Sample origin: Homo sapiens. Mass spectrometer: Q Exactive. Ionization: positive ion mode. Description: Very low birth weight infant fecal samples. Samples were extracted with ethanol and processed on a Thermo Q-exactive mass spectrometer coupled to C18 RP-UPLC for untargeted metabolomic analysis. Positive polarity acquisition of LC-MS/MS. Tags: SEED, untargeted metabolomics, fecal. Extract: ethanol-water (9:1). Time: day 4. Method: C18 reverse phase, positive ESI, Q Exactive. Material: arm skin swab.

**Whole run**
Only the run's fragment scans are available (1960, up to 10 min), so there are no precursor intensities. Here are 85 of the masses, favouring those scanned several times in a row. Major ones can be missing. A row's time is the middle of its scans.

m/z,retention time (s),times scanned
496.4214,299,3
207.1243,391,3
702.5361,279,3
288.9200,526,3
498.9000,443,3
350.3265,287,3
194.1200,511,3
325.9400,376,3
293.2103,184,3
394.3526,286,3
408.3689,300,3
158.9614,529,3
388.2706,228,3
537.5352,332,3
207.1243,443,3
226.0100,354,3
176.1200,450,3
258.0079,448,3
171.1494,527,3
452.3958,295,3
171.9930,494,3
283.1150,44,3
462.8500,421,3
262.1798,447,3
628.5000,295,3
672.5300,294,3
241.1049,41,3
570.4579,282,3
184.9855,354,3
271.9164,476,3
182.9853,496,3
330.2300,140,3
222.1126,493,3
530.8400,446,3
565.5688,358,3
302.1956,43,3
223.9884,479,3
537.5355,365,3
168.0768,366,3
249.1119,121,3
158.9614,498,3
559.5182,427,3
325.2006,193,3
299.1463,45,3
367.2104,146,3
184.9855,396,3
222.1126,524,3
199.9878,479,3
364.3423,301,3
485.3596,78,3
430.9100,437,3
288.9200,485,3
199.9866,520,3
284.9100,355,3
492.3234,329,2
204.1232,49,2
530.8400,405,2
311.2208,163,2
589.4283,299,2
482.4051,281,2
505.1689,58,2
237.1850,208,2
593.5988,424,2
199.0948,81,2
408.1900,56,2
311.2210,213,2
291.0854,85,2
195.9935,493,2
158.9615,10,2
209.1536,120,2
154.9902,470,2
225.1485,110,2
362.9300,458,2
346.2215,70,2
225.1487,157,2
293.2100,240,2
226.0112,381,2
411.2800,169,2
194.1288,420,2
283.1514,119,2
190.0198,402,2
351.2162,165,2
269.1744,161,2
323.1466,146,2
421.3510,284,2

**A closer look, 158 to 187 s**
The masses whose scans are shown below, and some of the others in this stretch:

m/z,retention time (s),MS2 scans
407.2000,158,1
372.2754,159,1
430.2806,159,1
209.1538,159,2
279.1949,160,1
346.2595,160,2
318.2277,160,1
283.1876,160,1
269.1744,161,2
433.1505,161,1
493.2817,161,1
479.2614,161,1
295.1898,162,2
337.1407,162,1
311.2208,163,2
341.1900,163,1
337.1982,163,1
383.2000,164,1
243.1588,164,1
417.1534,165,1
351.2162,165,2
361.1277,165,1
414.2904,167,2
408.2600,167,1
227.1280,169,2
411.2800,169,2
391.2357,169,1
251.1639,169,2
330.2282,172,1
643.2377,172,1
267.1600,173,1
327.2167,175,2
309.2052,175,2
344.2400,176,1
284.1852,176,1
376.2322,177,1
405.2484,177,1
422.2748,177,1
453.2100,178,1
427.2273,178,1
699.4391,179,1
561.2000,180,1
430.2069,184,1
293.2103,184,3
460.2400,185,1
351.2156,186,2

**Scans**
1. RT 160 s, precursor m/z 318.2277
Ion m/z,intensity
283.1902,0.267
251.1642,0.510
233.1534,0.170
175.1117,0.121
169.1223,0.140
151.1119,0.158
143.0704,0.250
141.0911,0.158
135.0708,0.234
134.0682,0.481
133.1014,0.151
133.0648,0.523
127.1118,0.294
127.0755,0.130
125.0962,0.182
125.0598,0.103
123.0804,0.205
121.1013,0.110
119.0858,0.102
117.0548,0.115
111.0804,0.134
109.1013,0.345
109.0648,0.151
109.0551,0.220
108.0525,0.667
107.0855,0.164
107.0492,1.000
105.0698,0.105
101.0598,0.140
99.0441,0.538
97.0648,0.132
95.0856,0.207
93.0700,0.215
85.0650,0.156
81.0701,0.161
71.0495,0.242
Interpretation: Ion formula probably C16H32NO5+. This ion alone may not settle the call.
Annotated peaks: 283.1902 C16H27O4+ (loss of H2O + NH3) | 251.1642 C15H23O3+ | 233.1534 C15H21O2+ | 169.1223 C10H17O2+ (loss of C6H15NO3) | 151.1119 C10H15O+ | 143.0704 C7H11O3+ (loss of C9H21NO2) | 141.0911 C8H13O2+ (loss of C8H19NO3) | 133.1014 C10H13+ | 133.0648 C9H9O+ | 127.1118 C8H15O+ (loss of C8H17NO4) | 127.0755 C7H11O2+ (loss of C9H21NO3) | 125.0962 C8H13O+ (loss of C8H19NO4) | 125.0598 C7H9O2+ | 123.0804 C8H11O+ | 121.1013 C9H13+ | 119.0858 C9H11+ | 117.0548 C5H9O3+ | 111.0804 C7H11O+ | 109.1013 C8H13+ | 109.0648 C7H9O+ | 107.0855 C8H11+ | 107.0492 C7H7O+ | 105.0698 C8H9+ | 101.0598 C5H9O2+ | 99.0441 C5H7O2+ | 97.0648 C6H9O+ | 95.0856 C7H11+ | 93.0700 C7H9+ | 85.0650 C5H9O+ | 81.0701 C6H9+ | 71.0495 C4H7O+

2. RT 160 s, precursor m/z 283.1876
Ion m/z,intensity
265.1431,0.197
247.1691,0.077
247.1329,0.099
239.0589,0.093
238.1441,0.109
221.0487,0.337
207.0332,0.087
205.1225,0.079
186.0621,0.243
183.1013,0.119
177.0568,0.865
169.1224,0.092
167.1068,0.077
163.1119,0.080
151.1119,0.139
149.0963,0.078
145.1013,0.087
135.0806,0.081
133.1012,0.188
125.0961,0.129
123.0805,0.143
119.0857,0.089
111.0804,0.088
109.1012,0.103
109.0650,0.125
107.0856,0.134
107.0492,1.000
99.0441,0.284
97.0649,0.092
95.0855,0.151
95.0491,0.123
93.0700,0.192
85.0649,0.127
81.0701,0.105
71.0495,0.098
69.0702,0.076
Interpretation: By mass alone: 81.0701 C6H9+, 71.0495 C4H7O+, 69.0702 C5H9+.

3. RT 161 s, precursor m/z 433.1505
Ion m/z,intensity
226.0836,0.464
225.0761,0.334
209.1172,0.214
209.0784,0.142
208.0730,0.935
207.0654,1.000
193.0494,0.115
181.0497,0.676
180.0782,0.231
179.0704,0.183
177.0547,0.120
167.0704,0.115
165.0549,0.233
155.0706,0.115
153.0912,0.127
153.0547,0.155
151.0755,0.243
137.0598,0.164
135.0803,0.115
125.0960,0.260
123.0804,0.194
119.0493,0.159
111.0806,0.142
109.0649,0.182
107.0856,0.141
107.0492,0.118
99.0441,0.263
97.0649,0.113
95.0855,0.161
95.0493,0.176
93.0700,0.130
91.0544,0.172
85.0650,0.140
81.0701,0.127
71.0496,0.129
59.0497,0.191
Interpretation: Ion C22H25O9+, likely [M+H]+ of C22H24O9; structure open.
Ranked candidates for C22H24O9 [M+H]+: COc1cc(C(C)=O)ccc1OC(CO)C(=O)c1cc(OC)c(OC(C)=O)c(OC)c1 0.12 | COc1cc(C(=O)C(CO)Oc2c(OC)cc(C=CC=O)cc2OC)cc(OC)c1O (in silico) 0.11 | other 0.77
Annotated peaks: 226.0836 C11H14O5+• | 225.0761 C11H13O5+ | 209.1172 C12H17O3+ | 208.0730 C11H12O4+• | 207.0654 C11H11O4+ | 193.0494 C10H9O4+ | 181.0497 C9H9O4+ | 180.0782 C10H12O3+• | 179.0704 C10H11O3+ | 177.0547 C10H9O3+ | 167.0704 C9H11O3+ | 165.0549 C9H9O3+ | 155.0706 C8H11O3+ | 153.0912 C9H13O2+ | 153.0547 C8H9O3+ | 151.0755 C9H11O2+ | 137.0598 C8H9O2+ | 135.0803 C9H11O+ | 125.0960 C8H13O+ | 123.0804 C8H11O+ | 119.0493 C8H7O+ | 111.0806 C7H11O+ | 109.0649 C7H9O+ | 107.0856 C8H11+ | 107.0492 C7H7O+ | 99.0441 C5H7O2+ | 97.0649 C6H9O+ | 95.0855 C7H11+ | 95.0493 C6H7O+ | 93.0700 C7H9+ | 91.0544 C7H7+ | 85.0650 C5H9O+ | 81.0701 C6H9+ | 71.0496 C4H7O+ | 59.0497 C3H7O+

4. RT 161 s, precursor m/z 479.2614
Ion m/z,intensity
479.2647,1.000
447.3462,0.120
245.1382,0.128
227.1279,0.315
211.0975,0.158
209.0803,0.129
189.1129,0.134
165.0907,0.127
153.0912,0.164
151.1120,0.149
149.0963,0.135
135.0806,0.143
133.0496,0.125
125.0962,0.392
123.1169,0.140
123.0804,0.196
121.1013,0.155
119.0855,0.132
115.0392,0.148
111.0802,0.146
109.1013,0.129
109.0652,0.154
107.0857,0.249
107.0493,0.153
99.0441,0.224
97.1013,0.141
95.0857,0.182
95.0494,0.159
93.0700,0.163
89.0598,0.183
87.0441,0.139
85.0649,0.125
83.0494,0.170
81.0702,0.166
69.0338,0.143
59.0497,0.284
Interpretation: Ion formula probably C24H40NaO8+. This ion alone may not settle the call.
Annotated peaks: 479.2647 precursor | 245.1382 C12H21O5+ | 227.1279 C12H19O4+ | 211.0975 C11H15O4+ | 209.0803 C11H13O4+ | 189.1129 C9H17O4+ | 165.0907 C10H13O2+ | 153.0912 C9H13O2+ | 151.1120 C10H15O+ | 149.0963 C10H13O+ | 135.0806 C9H11O+ | 133.0496 C5H9O4+ | 125.0962 C8H13O+ | 123.1169 C9H15+ | 123.0804 C8H11O+ | 121.1013 C9H13+ | 119.0855 C9H11+ | 115.0392 C5H7O3+ | 111.0802 C7H11O+ | 109.1013 C8H13+ | 109.0652 C7H9O+ | 107.0857 C8H11+ | 107.0493 C7H7O+ | 99.0441 C5H7O2+ | 97.1013 C7H13+ | 95.0857 C7H11+ | 95.0494 C6H7O+ | 93.0700 C7H9+ | 89.0598 C4H9O2+ | 87.0441 C4H7O2+ | 85.0649 C5H9O+ | 83.0494 C5H7O+ | 81.0702 C6H9+ | 69.0338 C4H5O+ | 59.0497 C3H7O+

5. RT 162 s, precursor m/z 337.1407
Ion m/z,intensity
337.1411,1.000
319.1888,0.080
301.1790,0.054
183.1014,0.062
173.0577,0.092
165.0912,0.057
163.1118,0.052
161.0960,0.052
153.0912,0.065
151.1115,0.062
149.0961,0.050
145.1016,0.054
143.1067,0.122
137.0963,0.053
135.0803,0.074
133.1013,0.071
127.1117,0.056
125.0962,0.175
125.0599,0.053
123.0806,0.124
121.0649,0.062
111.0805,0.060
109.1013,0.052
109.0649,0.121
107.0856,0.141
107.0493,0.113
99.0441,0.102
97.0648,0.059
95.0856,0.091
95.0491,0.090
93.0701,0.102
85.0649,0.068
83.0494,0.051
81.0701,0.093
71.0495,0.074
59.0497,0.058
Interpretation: Ion C19H22NaO4+, likely [M+Na]+ of C19H22O4; structure open.
Annotated peaks: 337.1411 precursor | 183.1014 C10H15O3+ (loss of C9H7NaO) | 173.0577 C9H10NaO2+ (loss of C10H12O2) | 165.0912 C10H13O2+ (loss of C9H9NaO2) | 163.1118 C11H15O+ (loss of C8H7NaO3) | 161.0960 C11H13O+ (loss of C8H9NaO3) | 153.0912 C9H13O2+ (loss of C10H9NaO2) | 151.1115 C10H15O+ (loss of C9H7NaO3) | 149.0961 C10H13O+ (loss of C9H9NaO3) | 145.1016 C11H13+ (loss of C8H9NaO4) | 143.1067 C8H15O2+ (loss of C11H7NaO2) | 137.0963 C9H13O+ | 135.0803 C9H11O+ | 133.1013 C10H13+ | 127.1117 C8H15O+ | 125.0962 C8H13O+ | 125.0599 C7H9O2+ | 123.0806 C8H11O+ | 121.0649 C8H9O+ | 111.0805 C7H11O+ | 109.1013 C8H13+ | 109.0649 C7H9O+ | 107.0856 C8H11+ | 107.0493 C7H7O+ | 99.0441 C5H7O2+ | 97.0648 C6H9O+ | 95.0856 C7H11+ | 95.0491 C6H7O+ | 93.0701 C7H9+ | 85.0649 C5H9O+ | 83.0494 C5H7O+ | 81.0701 C6H9+ | 71.0495 C4H7O+ | 59.0497 C3H7O+

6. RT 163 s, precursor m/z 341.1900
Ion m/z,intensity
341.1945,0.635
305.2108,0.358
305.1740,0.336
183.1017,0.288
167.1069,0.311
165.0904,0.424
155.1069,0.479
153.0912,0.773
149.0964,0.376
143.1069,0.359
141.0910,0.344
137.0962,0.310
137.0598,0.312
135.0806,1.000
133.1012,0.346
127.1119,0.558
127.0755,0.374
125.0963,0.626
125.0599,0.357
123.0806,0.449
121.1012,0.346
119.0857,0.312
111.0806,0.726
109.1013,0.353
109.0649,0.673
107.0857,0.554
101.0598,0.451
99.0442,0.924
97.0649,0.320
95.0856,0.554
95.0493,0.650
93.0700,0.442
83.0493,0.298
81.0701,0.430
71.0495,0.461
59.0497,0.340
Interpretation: Candidate ion formulas, none certain: C17H29N2O3S+, score 0.10. By mass alone: 155.1069 C9H15O2+, 149.0964 C10H13O+, 143.1069 C8H15O2+, 133.1012 C10H13+, 127.0755 C7H11O2+, 125.0963 C8H13O+, 125.0599 C7H9O2+, 121.1012 C9H13+, 119.0857 C9H11+, 109.1013 C8H13+, 107.0857 C8H11+, 95.0856 C7H11+, 93.0700 C7H9+, 83.0493 C5H7O+, 81.0701 C6H9+, 71.0495 C4H7O+, 59.0497 C3H7O+.

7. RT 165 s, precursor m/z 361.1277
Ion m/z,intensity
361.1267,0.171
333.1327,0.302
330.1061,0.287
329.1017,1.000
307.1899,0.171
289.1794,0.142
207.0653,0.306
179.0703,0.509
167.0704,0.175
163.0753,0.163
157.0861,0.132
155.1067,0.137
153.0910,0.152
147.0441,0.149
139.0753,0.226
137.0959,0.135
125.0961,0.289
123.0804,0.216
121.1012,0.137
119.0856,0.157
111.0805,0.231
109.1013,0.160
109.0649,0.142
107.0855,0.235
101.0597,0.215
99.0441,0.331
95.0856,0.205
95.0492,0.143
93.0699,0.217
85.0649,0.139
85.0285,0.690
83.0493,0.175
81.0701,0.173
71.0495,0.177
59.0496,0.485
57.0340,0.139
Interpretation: Ion formula probably C19H21O7+. The call may need more than this one scan.
Annotated peaks: 361.1267 precursor | 333.1327 C18H21O6+ (loss of CO) | 329.1017 C18H17O6+ (loss of CH4O) | 207.0653 C11H11O4+ (loss of C8H10O3) | 179.0703 C10H11O3+ (loss of C9H10O4) | 167.0704 C9H11O3+ (loss of C10H10O4) | 163.0753 C10H11O2+ (loss of C9H10O5) | 157.0861 C8H13O3+ | 155.1067 C9H15O2+ | 153.0910 C9H13O2+ | 147.0441 C9H7O2+ | 139.0753 C8H11O2+ | 137.0959 C9H13O+ | 125.0961 C8H13O+ | 123.0804 C8H11O+ | 121.1012 C9H13+ | 119.0856 C9H11+ | 111.0805 C7H11O+ | 109.1013 C8H13+ | 109.0649 C7H9O+ | 107.0855 C8H11+ | 101.0597 C5H9O2+ | 99.0441 C5H7O2+ | 95.0856 C7H11+ | 95.0492 C6H7O+ | 93.0699 C7H9+ | 85.0649 C5H9O+ | 85.0285 C4H5O2+ | 83.0493 C5H7O+ | 81.0701 C6H9+ | 71.0495 C4H7O+ | 59.0496 C3H7O+ | 57.0340 C3H5O+

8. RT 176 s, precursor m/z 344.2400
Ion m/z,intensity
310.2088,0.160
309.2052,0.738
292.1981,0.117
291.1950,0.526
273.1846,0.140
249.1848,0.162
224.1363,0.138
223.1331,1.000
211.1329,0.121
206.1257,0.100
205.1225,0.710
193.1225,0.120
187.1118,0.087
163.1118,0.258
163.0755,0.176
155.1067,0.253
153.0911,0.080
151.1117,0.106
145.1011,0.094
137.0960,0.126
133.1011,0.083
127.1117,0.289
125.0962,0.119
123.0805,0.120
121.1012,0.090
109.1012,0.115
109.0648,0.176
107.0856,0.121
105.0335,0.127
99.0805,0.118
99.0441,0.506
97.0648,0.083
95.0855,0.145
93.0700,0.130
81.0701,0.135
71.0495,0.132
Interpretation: By mass alone: 145.1011 C11H13+, 133.1011 C10H13+, 121.1012 C9H13+, 109.1012 C8H13+, 107.0856 C8H11+, 95.0855 C7H11+, 93.0700 C7H9+, 81.0701 C6H9+, 71.0495 C4H7O+.

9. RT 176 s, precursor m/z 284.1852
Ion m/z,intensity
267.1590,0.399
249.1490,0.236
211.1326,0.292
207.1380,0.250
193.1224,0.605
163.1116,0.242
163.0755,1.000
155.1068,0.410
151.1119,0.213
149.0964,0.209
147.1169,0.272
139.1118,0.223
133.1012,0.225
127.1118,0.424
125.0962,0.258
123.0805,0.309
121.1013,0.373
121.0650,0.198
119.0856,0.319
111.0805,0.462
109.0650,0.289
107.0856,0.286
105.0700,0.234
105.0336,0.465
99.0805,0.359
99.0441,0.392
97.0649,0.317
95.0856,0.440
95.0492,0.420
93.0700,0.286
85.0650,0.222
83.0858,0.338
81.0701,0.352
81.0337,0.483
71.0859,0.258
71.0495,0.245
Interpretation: Ion formula probably C15H26NO4+.
Ranked candidates for C15H22O4 [M+NH4]+: CC1C(=O)OC2C1CCC1(C)OC1CCC1(C)OC21 0.15 | other 0.85
Annotated peaks: 267.1590 C15H23O4+ (loss of NH3) | 249.1490 C15H21O3+ (loss of H2O + NH3) | 211.1326 C12H19O3+ (loss of C3H7NO) | 207.1380 C13H19O2+ (loss of C2H7NO2) | 193.1224 C12H17O2+ (loss of C3H9NO2) | 163.1116 C11H15O+ (loss of C4H11NO3) | 155.1068 C9H15O2+ (loss of C6H11NO2) | 151.1119 C10H15O+ (loss of C5H11NO3) | 149.0964 C10H13O+ (loss of C5H13NO3) | 147.1169 C11H15+ (loss of C4H11NO4) | 139.1118 C9H15O+ (loss of C6H11NO3) | 133.1012 C10H13+ (loss of C5H13NO4) | 127.1118 C8H15O+ (loss of C7H11NO3) | 125.0962 C8H13O+ (loss of C7H13NO3) | 123.0805 C8H11O+ (loss of C7H15NO3) | 121.1013 C9H13+ (loss of C6H13NO4) | 121.0650 C8H9O+ (loss of C7H17NO3) | 119.0856 C9H11+ (loss of C6H15NO4) | 111.0805 C7H11O+ (loss of C8H15NO3) | 109.0650 C7H9O+ (loss of C8H17NO3) | 107.0856 C8H11+ (loss of C7H15NO4) | 105.0700 C8H9+ (loss of C7H17NO4) | 105.0336 C7H5O+ | 99.0805 C6H11O+ (loss of C9H15NO3) | 99.0441 C5H7O2+ (loss of C10H19NO2) | 97.0649 C6H9O+ (loss of C9H17NO3) | 95.0856 C7H11+ (loss of C8H15NO4) | 95.0492 C6H7O+ (loss of C9H19NO3) | 93.0700 C7H9+ (loss of C8H17NO4) | 85.0650 C5H9O+ (loss of C10H17NO3) | 83.0858 C6H11+ | 81.0701 C6H9+ | 81.0337 C5H5O+ | 71.0859 C5H11+ | 71.0495 C4H7O+

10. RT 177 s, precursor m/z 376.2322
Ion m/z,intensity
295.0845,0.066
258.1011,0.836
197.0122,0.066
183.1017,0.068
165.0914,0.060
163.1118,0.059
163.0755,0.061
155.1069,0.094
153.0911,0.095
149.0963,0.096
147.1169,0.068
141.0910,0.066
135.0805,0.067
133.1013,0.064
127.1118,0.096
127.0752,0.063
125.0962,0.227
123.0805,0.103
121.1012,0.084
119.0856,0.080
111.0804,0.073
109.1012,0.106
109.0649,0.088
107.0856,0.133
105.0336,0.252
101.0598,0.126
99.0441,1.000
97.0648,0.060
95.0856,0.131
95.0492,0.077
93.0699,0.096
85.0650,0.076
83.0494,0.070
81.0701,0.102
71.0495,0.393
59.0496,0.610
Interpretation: Ion C18H34NO7+, likely [M+NH4]+ of C18H30O7; structure open. A better scan would help confirm this.
Annotated peaks: 183.1017 C10H15O3+ (loss of C8H19NO4) | 165.0914 C10H13O2+ | 163.1118 C11H15O+ | 163.0755 C10H11O2+ | 155.1069 C9H15O2+ | 153.0911 C9H13O2+ | 149.0963 C10H13O+ | 147.1169 C11H15+ | 141.0910 C8H13O2+ | 135.0805 C9H11O+ | 133.1013 C10H13+ | 127.1118 C8H15O+ | 127.0752 C7H11O2+ | 125.0962 C8H13O+ | 123.0805 C8H11O+ | 121.1012 C9H13+ | 119.0856 C9H11+ | 111.0804 C7H11O+ | 109.1012 C8H13+ | 109.0649 C7H9O+ | 107.0856 C8H11+ | 105.0336 C7H5O+ | 101.0598 C5H9O2+ | 99.0441 C5H7O2+ | 97.0648 C6H9O+ | 95.0856 C7H11+ | 95.0492 C6H7O+ | 93.0699 C7H9+ | 85.0650 C5H9O+ | 83.0494 C5H7O+ | 81.0701 C6H9+ | 71.0495 C4H7O+ | 59.0496 C3H7O+

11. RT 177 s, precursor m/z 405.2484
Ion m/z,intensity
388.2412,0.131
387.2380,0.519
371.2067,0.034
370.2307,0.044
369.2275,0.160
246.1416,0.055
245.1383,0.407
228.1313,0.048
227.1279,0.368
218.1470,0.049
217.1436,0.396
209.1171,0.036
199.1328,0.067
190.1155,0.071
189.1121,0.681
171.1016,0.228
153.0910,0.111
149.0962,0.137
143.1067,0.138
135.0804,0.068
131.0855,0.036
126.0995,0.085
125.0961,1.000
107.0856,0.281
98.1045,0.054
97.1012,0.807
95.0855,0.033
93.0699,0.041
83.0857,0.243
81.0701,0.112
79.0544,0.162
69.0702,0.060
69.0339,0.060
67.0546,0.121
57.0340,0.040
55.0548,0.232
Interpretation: Ion formula probably C20H37O8+.
Annotated peaks: 387.2380 C20H35O7+ (loss of H2O) | 369.2275 C20H33O6+ (loss of 2 H2O) | 245.1383 C12H21O5+ (loss of C8H16O3) | 227.1279 C12H19O4+ (loss of C8H18O4) | 217.1436 C11H21O4+ (loss of C9H16O4) | 199.1328 C11H19O3+ | 189.1121 C9H17O4+ | 171.1016 C9H15O3+ | 153.0910 C9H13O2+ | 149.0962 C10H13O+ | 143.1067 C8H15O2+ | 135.0804 C9H11O+ | 125.0961 C8H13O+ | 107.0856 C8H11+ | 97.1012 C7H13+ | 93.0699 C7H9+ | 83.0857 C6H11+ | 81.0701 C6H9+ | 79.0544 C6H7+ | 69.0702 C5H9+ | 69.0339 C4H5O+ | 67.0546 C5H7+ | 57.0340 C3H5O+ | 55.0548 C4H7+

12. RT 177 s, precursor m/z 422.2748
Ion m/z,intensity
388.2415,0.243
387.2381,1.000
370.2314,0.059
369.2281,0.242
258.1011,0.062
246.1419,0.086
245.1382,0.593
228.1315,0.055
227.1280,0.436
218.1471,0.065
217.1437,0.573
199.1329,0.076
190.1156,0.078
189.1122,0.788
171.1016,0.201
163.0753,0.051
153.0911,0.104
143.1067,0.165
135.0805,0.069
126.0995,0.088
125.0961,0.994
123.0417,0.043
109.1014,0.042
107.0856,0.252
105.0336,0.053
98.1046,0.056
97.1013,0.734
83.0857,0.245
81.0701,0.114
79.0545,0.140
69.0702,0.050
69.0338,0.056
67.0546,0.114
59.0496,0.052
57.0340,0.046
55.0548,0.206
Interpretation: Ion formula probably C20H40NO8+.
Annotated peaks: 387.2381 C20H35O7+ (loss of H2O + NH3) | 369.2281 C20H33O6+ (loss of 2 H2O + NH3) | 245.1382 C12H21O5+ (loss of C8H19NO3) | 227.1280 C12H19O4+ | 217.1437 C11H21O4+ | 199.1329 C11H19O3+ | 189.1122 C9H17O4+ | 171.1016 C9H15O3+ | 163.0753 C10H11O2+ | 153.0911 C9H13O2+ | 143.1067 C8H15O2+ | 135.0805 C9H11O+ | 125.0961 C8H13O+ | 109.1014 C8H13+ | 107.0856 C8H11+ | 105.0336 C7H5O+ | 97.1013 C7H13+ | 83.0857 C6H11+ | 81.0701 C6H9+ | 79.0545 C6H7+ | 69.0702 C5H9+ | 69.0338 C4H5O+ | 67.0546 C5H7+ | 59.0496 C3H7O+ | 57.0340 C3H5O+ | 55.0548 C4H7+

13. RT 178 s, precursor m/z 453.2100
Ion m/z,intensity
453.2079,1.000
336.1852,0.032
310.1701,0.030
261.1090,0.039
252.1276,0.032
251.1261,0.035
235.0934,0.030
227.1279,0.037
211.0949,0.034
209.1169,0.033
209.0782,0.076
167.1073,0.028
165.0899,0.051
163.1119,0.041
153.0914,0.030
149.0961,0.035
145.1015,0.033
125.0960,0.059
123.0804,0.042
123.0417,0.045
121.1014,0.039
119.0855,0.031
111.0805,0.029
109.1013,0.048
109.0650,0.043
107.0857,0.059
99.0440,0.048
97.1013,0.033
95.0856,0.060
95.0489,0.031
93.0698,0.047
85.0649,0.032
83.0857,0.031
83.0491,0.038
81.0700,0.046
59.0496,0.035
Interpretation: Ion C21H34NaO9+, likely [M+Na]+ of C21H34O9; structure open. A better scan would help confirm this.
Annotated peaks: 453.2079 precursor | 261.1090 C13H18NaO4+ (loss of C8H16O5) | 251.1261 C12H20NaO4+ | 235.0934 C11H16NaO4+ | 227.1279 C12H19O4+ | 211.0949 C9H16NaO4+ | 209.1169 C12H17O3+ | 209.0782 C9H14NaO4+ | 167.1073 C10H15O2+ | 163.1119 C11H15O+ | 153.0914 C9H13O2+ | 149.0961 C10H13O+ | 145.1015 C11H13+ | 125.0960 C8H13O+ | 123.0804 C8H11O+ | 123.0417 C5H8NaO2+ | 121.1014 C9H13+ | 119.0855 C9H11+ | 111.0805 C7H11O+ | 109.1013 C8H13+ | 109.0650 C7H9O+ | 107.0857 C8H11+ | 99.0440 C5H7O2+ | 97.1013 C7H13+ | 95.0856 C7H11+ | 95.0489 C6H7O+ | 93.0698 C7H9+ | 85.0649 C5H9O+ | 83.0857 C6H11+ | 83.0491 C5H7O+ | 81.0700 C6H9+ | 59.0496 C3H7O+

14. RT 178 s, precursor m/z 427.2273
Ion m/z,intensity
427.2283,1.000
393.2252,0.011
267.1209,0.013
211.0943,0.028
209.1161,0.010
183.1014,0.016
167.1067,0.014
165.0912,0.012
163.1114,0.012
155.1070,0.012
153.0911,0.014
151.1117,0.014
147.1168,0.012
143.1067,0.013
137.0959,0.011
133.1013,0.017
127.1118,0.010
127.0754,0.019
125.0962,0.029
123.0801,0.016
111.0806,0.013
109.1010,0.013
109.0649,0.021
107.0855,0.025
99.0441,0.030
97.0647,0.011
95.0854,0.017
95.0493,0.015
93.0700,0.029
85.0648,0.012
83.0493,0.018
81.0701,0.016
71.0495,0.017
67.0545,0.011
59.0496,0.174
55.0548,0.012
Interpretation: Ion C20H36NaO8+, likely [M+Na]+ of C20H36O8; structure open.
Annotated peaks: 427.2283 precursor | 267.1209 C12H20NaO5+ (loss of C8H16O3) | 211.0943 C9H16NaO4+ | 183.1014 C10H15O3+ | 167.1067 C10H15O2+ | 165.0912 C10H13O2+ | 163.1114 C11H15O+ | 155.1070 C9H15O2+ | 153.0911 C9H13O2+ | 151.1117 C10H15O+ | 147.1168 C11H15+ | 143.1067 C8H15O2+ | 137.0959 C9H13O+ | 133.1013 C10H13+ | 127.1118 C8H15O+ | 127.0754 C7H11O2+ | 125.0962 C8H13O+ | 123.0801 C8H11O+ | 111.0806 C7H11O+ | 109.1010 C8H13+ | 109.0649 C7H9O+ | 107.0855 C8H11+ | 99.0441 C5H7O2+ | 97.0647 C6H9O+ | 95.0854 C7H11+ | 95.0493 C6H7O+ | 93.0700 C7H9+ | 85.0648 C5H9O+ | 83.0493 C5H7O+ | 81.0701 C6H9+ | 71.0495 C4H7O+ | 67.0545 C5H7+ | 59.0496 C3H7O+ | 55.0548 C4H7+

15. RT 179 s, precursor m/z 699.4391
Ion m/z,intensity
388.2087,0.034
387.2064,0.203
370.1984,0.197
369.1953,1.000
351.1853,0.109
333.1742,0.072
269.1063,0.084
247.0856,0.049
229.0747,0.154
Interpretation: Unassigned.

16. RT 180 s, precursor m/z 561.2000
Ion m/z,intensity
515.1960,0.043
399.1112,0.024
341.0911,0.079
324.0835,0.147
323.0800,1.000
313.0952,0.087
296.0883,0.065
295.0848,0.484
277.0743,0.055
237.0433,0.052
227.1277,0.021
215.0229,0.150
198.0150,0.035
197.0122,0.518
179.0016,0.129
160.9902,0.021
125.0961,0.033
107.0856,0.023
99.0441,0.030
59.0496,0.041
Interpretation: Candidate ion formulas, none certain: C25H37O12S+, score 0.10.

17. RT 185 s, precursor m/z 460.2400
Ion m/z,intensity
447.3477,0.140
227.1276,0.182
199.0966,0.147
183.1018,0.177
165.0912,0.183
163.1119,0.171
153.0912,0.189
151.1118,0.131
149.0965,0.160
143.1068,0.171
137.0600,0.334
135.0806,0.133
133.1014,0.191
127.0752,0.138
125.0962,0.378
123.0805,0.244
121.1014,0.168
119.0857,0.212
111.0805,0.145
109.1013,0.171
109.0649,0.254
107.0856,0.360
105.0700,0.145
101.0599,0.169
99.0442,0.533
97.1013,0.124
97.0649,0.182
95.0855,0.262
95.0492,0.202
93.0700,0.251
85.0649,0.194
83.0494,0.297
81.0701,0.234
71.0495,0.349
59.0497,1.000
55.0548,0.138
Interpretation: Candidate ion formulas, none certain: C18H38NO12+, score 0.43. By mass alone: 149.0965 C10H13O+, 133.1014 C10H13+, 121.1014 C9H13+, 119.0857 C9H11+, 109.1013 C8H13+, 107.0856 C8H11+, 105.0700 C8H9+, 101.0599 C5H9O2+, 97.1013 C7H13+, 97.0649 C6H9O+, 95.0855 C7H11+, 93.0700 C7H9+, 85.0649 C5H9O+, 83.0494 C5H7O+, 81.0701 C6H9+, 71.0495 C4H7O+, 59.0497 C3H7O+, 55.0548 C4H7+.

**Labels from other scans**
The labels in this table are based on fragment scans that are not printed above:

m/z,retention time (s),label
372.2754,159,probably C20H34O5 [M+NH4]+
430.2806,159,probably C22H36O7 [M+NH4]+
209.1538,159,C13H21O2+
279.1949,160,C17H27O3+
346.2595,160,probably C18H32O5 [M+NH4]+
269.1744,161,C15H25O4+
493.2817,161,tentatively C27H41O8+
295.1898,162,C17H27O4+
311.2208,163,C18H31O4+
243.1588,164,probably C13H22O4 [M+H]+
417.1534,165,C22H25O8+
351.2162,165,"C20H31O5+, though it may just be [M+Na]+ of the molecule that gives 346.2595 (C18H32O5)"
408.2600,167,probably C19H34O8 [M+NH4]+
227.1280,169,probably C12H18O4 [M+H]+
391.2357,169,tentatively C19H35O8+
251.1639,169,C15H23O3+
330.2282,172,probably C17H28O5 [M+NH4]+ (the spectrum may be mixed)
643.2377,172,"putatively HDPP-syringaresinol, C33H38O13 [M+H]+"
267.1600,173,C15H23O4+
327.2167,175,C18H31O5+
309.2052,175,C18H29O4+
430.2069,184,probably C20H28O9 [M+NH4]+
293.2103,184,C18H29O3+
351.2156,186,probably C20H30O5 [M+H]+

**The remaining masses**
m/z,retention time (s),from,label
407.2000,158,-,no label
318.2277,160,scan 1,tentatively C16H32NO5+
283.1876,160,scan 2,no label
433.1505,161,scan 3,probably C22H24O9 [M+H]+
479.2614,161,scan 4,tentatively C24H40NaO8+
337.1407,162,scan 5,probably C19H22O4 [M+Na]+
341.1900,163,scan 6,no label
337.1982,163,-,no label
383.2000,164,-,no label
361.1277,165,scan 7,tentatively C19H21O7+
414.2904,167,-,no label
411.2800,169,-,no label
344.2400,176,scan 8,no label
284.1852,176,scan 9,tentatively C15H26NO4+
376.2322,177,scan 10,probably C18H30O7 [M+NH4]+
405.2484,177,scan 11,tentatively C20H37O8+
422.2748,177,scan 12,tentatively C20H40NO8+
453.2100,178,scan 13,probably C21H34O9 [M+Na]+
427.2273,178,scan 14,probably C20H36O8 [M+Na]+
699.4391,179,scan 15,no label
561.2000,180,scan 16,no label
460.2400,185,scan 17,no label